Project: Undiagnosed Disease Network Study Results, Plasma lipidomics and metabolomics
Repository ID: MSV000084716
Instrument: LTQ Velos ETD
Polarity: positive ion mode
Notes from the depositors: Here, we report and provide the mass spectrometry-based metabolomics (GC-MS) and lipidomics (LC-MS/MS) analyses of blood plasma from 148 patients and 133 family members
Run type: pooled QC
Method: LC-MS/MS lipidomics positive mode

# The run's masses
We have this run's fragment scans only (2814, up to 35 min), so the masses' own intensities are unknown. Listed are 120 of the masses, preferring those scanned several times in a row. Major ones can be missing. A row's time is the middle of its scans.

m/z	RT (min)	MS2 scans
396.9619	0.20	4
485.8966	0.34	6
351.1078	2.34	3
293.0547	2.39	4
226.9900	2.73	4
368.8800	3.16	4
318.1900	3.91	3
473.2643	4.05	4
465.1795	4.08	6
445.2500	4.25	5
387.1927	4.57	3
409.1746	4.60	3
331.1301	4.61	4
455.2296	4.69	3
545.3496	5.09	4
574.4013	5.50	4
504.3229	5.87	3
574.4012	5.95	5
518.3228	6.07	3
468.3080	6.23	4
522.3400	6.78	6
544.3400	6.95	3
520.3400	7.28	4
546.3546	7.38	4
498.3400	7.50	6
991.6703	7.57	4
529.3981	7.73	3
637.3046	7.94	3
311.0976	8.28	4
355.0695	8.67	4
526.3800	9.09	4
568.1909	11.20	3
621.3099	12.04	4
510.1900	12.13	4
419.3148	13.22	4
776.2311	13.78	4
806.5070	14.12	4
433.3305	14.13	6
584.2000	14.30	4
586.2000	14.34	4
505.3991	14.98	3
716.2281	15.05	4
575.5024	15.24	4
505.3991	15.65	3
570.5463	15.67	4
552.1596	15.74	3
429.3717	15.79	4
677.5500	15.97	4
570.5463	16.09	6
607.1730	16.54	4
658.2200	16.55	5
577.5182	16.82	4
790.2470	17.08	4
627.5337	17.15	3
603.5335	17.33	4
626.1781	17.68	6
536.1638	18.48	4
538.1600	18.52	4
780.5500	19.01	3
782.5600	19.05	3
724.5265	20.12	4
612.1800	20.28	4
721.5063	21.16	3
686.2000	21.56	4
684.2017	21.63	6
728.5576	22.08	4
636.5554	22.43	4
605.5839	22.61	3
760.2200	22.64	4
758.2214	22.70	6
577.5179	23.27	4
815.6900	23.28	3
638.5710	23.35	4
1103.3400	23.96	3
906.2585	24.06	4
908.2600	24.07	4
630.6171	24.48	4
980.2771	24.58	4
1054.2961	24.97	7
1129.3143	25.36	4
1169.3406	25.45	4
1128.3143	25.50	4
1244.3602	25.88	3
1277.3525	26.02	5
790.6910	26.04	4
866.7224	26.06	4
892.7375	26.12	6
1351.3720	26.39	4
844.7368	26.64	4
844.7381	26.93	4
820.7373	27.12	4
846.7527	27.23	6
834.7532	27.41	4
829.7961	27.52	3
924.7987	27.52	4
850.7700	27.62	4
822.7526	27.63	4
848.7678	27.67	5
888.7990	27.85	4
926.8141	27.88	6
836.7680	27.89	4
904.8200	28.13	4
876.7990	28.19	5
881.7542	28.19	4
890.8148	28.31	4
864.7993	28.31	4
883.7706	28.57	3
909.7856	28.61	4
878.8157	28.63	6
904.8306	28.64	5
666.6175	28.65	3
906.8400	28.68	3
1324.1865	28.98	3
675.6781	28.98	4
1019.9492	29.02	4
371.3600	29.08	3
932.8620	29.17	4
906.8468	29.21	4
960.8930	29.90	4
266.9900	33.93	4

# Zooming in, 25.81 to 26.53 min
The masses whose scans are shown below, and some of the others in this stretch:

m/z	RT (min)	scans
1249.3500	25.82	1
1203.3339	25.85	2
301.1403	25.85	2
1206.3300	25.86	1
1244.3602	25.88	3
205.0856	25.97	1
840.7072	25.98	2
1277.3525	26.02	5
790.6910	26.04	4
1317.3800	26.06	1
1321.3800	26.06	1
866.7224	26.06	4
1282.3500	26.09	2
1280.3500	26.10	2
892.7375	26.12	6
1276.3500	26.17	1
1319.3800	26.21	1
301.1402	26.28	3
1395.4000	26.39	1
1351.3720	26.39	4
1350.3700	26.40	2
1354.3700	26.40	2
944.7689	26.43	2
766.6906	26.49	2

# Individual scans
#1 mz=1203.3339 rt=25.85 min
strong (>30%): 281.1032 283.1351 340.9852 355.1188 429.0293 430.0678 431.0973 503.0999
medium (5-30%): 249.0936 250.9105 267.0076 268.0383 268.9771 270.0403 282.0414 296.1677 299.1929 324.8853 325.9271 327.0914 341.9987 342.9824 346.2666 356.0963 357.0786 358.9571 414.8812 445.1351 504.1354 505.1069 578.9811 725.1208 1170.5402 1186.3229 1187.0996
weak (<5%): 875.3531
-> Likely siloxane background ion. This scan alone may not settle the call.

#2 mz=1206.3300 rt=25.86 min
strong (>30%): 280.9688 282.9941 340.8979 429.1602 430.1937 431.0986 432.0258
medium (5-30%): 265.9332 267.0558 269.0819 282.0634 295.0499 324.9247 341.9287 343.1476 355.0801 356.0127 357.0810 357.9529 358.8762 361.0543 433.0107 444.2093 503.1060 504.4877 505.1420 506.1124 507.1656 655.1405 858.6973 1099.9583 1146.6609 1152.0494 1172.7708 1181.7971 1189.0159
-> Likely siloxane background ion. This scan alone may not settle the call.

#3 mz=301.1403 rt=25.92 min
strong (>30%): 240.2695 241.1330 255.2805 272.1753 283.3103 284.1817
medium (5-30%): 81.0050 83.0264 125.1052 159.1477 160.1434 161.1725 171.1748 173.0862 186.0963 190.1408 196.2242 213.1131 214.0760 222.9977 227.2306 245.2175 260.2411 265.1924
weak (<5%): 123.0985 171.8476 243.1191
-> Best ion formula, uncertain: C16H22NaO4+. This scan alone may not settle the call. Some main peaks are unassigned, so the spectrum may be mixed.

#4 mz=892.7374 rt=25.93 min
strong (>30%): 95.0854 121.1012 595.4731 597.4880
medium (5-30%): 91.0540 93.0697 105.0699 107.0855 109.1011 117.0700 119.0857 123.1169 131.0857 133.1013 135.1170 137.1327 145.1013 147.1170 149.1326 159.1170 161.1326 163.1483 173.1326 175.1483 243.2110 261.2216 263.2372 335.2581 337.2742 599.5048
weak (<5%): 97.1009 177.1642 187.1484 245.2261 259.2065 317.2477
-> [M+NH4]+ of TG 54:8, C57H94O6 (rule-based lipid annotation).
Peaks:
91.0540 C7H7+
93.0697 C7H9+
95.0854 C7H11+
97.1009 C7H13+
105.0699 C8H9+
107.0855 C8H11+
109.1011 C8H13+
117.0700 C9H9+
119.0857 C9H11+
121.1012 C9H13+
123.1169 C9H15+
131.0857 C10H11+
133.1013 C10H13+
135.1170 C10H15+
137.1327 C10H17+
145.1013 C11H13+
147.1170 C11H15+
149.1326 C11H17+
159.1170 C12H15+
161.1326 C12H17+
163.1483 C12H19+
173.1326 C13H17+
175.1483 C13H19+
177.1642 C13H21+
243.2110 C18H27+
245.2261 C18H29+
261.2216 C18H29O+
263.2372 C18H31O+
317.2477 C21H33O2+
335.2581 C21H35O3+
337.2742 C21H37O3+
595.4731 C39H63O4+
597.4880 C39H65O4+
599.5048 C39H67O4+

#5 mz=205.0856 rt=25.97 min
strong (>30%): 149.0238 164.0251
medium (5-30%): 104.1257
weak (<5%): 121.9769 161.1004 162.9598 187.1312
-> Best ion formula, uncertain: C12H13O3+.
Peaks:
149.0238 C8H5O3+ (loss of C4H8)

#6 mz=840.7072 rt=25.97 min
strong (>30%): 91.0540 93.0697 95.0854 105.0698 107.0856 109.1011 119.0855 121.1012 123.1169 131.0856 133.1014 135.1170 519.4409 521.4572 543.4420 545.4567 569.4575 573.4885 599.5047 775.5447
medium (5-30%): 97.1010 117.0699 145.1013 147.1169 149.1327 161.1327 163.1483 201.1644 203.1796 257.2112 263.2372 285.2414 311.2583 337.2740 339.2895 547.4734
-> Lipid: TG 50:6 (C53H90O6, [M+NH4]+). Sum composition; the individual chains are not resolved.
Peaks:
91.0540 C7H7+
93.0697 C7H9+
95.0854 C7H11+
97.1010 C7H13+
105.0698 C8H9+
107.0856 C8H11+
109.1011 C8H13+
117.0699 C9H9+
119.0855 C9H11+
121.1012 C9H13+
123.1169 C9H15+
131.0856 C10H11+
133.1014 C10H13+
135.1170 C10H15+
145.1013 C11H13+
147.1169 C11H15+
149.1327 C11H17+
161.1327 C12H17+
163.1483 C12H19+
201.1644 C15H21+
203.1796 C15H23+
257.2112 C15H29O3+
263.2372 C18H31O+
285.2414 C17H33O3+
311.2583 C19H35O3+
337.2740 C21H37O3+
339.2895 C21H39O3+
519.4409 C33H59O4+
521.4572 C33H61O4+
543.4420 C35H59O4+
545.4567 C35H61O4+
547.4734 C35H63O4+
569.4575 C37H61O4+
573.4885 C37H65O4+
599.5047 C39H67O4+

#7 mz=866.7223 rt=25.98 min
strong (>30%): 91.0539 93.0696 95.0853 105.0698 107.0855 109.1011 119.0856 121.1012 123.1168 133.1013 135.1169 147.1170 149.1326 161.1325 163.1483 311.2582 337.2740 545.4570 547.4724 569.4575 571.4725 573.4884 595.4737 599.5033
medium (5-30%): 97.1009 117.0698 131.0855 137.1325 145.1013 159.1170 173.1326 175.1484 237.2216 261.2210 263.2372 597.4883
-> triacylglycerol; TG 52:7; C55H92O6; [M+NH4]+.
Peaks:
91.0539 C7H7+
93.0696 C7H9+
95.0853 C7H11+
97.1009 C7H13+
105.0698 C8H9+
107.0855 C8H11+
109.1011 C8H13+
117.0698 C9H9+
119.0856 C9H11+
121.1012 C9H13+
123.1168 C9H15+
131.0855 C10H11+
133.1013 C10H13+
135.1169 C10H15+
137.1325 C10H17+
145.1013 C11H13+
147.1170 C11H15+
149.1326 C11H17+
159.1170 C12H15+
161.1325 C12H17+
163.1483 C12H19+
173.1326 C13H17+
175.1484 C13H19+
237.2216 C16H29O+
261.2210 C18H29O+
263.2372 C18H31O+
311.2582 C19H35O3+
337.2740 C21H37O3+
545.4570 C35H61O4+
547.4724 C35H63O4+
569.4575 C37H61O4+
571.4725 C37H63O4+
573.4884 C37H65O4+
595.4737 C39H63O4+
597.4883 C39H65O4+
599.5033 C39H67O4+

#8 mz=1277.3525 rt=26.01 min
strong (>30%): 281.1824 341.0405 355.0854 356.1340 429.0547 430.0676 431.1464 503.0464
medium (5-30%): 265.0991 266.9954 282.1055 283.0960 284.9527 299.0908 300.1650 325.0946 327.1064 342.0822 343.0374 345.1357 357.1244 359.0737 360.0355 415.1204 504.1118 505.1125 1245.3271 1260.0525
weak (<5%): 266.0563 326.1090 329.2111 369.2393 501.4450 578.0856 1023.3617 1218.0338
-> Likely siloxane background ion. This scan alone may not settle the call.

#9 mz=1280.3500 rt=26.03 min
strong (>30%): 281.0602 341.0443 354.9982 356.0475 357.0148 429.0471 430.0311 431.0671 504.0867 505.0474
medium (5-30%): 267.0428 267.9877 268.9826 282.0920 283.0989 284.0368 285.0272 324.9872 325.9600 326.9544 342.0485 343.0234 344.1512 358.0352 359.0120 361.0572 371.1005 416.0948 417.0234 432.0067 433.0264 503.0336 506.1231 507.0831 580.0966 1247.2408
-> Likely siloxane background ion. This scan alone may not settle the call.

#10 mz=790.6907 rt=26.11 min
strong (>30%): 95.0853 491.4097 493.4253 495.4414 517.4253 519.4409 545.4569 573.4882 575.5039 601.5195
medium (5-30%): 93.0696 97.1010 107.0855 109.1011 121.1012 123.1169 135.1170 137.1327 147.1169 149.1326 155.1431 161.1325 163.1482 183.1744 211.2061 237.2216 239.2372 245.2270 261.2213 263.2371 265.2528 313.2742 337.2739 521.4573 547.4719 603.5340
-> Level 3: TG 46:3 | C49H88O6 | [M+NH4]+. Sum composition; the individual chains are not resolved.
Peaks:
93.0696 C7H9+
95.0853 C7H11+
97.1010 C7H13+
107.0855 C8H11+
109.1011 C8H13+
121.1012 C9H13+
123.1169 C9H15+
135.1170 C10H15+
137.1327 C10H17+
147.1169 C11H15+
149.1326 C11H17+
155.1431 C10H19O+
161.1325 C12H17+
163.1482 C12H19+
183.1744 C12H23O+
211.2061 C14H27O+
237.2216 C16H29O+
239.2372 C16H31O+
245.2270 C18H29+
261.2213 C18H29O+
263.2371 C18H31O+
265.2528 C18H33O+
313.2742 C19H37O3+
337.2739 C21H37O3+
491.4097 C31H55O4+
493.4253 C31H57O4+
495.4414 C31H59O4+
517.4253 C33H57O4+
519.4409 C33H59O4+
521.4573 C33H61O4+
545.4569 C35H61O4+
547.4719 C35H63O4+
573.4882 C37H65O4+
575.5039 C37H67O4+
601.5195 C39H69O4+
603.5340 C39H71O4+

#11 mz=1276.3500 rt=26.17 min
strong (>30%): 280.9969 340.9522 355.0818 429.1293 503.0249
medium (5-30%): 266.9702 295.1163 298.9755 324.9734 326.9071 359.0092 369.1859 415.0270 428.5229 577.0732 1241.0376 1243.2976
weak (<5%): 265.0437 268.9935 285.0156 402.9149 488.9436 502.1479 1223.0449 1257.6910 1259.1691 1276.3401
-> Likely siloxane background ion. This scan alone may not settle the call.

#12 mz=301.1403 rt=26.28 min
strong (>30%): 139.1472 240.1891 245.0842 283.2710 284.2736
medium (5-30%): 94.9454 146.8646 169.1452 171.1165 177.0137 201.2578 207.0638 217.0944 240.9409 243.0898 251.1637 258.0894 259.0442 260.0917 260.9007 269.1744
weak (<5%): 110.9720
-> Best ion formula, uncertain: C16H22NaO4+. This scan alone may not settle the call. Some main peaks are unassigned, so the spectrum may be mixed.

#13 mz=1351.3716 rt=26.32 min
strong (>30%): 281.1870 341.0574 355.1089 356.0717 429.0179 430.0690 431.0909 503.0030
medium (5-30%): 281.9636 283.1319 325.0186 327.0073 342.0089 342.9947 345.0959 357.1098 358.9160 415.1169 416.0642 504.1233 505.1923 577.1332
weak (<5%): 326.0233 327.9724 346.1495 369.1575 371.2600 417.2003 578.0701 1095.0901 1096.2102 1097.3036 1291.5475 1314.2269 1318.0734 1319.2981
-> Likely siloxane background ion. This scan alone may not settle the call.

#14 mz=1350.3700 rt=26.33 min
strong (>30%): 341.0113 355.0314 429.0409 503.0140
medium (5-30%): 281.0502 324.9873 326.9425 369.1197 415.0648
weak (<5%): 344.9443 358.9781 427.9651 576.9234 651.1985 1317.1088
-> Likely siloxane background ion. This scan alone may not settle the call.

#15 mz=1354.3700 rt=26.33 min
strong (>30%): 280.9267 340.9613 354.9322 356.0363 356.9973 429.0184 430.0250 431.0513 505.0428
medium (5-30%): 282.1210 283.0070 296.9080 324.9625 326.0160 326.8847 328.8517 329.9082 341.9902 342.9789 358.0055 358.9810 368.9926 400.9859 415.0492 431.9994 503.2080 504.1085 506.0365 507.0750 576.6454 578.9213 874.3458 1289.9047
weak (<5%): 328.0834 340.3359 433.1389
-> Likely siloxane background ion. This scan alone may not settle the call.

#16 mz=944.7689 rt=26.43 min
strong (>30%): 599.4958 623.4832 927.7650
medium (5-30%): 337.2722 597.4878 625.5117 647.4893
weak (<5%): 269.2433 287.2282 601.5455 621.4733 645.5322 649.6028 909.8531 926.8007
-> Composition C61H102NO6+; not identified further. This scan alone may not settle the call.

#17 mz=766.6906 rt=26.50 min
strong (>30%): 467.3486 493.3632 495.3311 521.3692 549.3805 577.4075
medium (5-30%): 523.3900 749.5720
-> Composition C47H92NO6+; not identified further. This scan alone may not settle the call. Some main peaks are unassigned, so the spectrum may be mixed.

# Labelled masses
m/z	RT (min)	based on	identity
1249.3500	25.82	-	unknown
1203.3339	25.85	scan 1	probably a siloxane background ion
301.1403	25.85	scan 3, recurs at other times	tentatively C16H22NaO4+ (the spectrum may be mixed) (perhaps background, or a peak's tail)
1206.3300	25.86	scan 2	probably a siloxane background ion
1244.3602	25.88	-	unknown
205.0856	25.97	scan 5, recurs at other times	tentatively C12H13O3+ (perhaps background, or a peak's tail)
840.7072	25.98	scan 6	TG 50:6, C53H90O6 [M+NH4]+
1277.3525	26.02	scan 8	probably a siloxane background ion
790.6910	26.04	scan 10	TG 46:3, C49H88O6 [M+NH4]+
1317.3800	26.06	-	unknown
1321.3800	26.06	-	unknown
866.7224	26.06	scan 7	TG 52:7, C55H92O6 [M+NH4]+
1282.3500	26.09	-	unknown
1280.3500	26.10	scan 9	probably a siloxane background ion
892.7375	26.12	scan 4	TG 54:8, C57H94O6 [M+NH4]+
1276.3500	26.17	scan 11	probably a siloxane background ion
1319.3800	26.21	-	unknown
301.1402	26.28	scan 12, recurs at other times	tentatively C16H22NaO4+ (the spectrum may be mixed) (perhaps background, or a peak's tail)
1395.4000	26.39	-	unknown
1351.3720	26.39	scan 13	probably a siloxane background ion
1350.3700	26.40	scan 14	probably a siloxane background ion
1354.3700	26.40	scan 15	probably a siloxane background ion
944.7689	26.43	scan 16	probably C61H102NO6+
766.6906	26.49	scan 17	probably C47H92NO6+ (the spectrum may be mixed)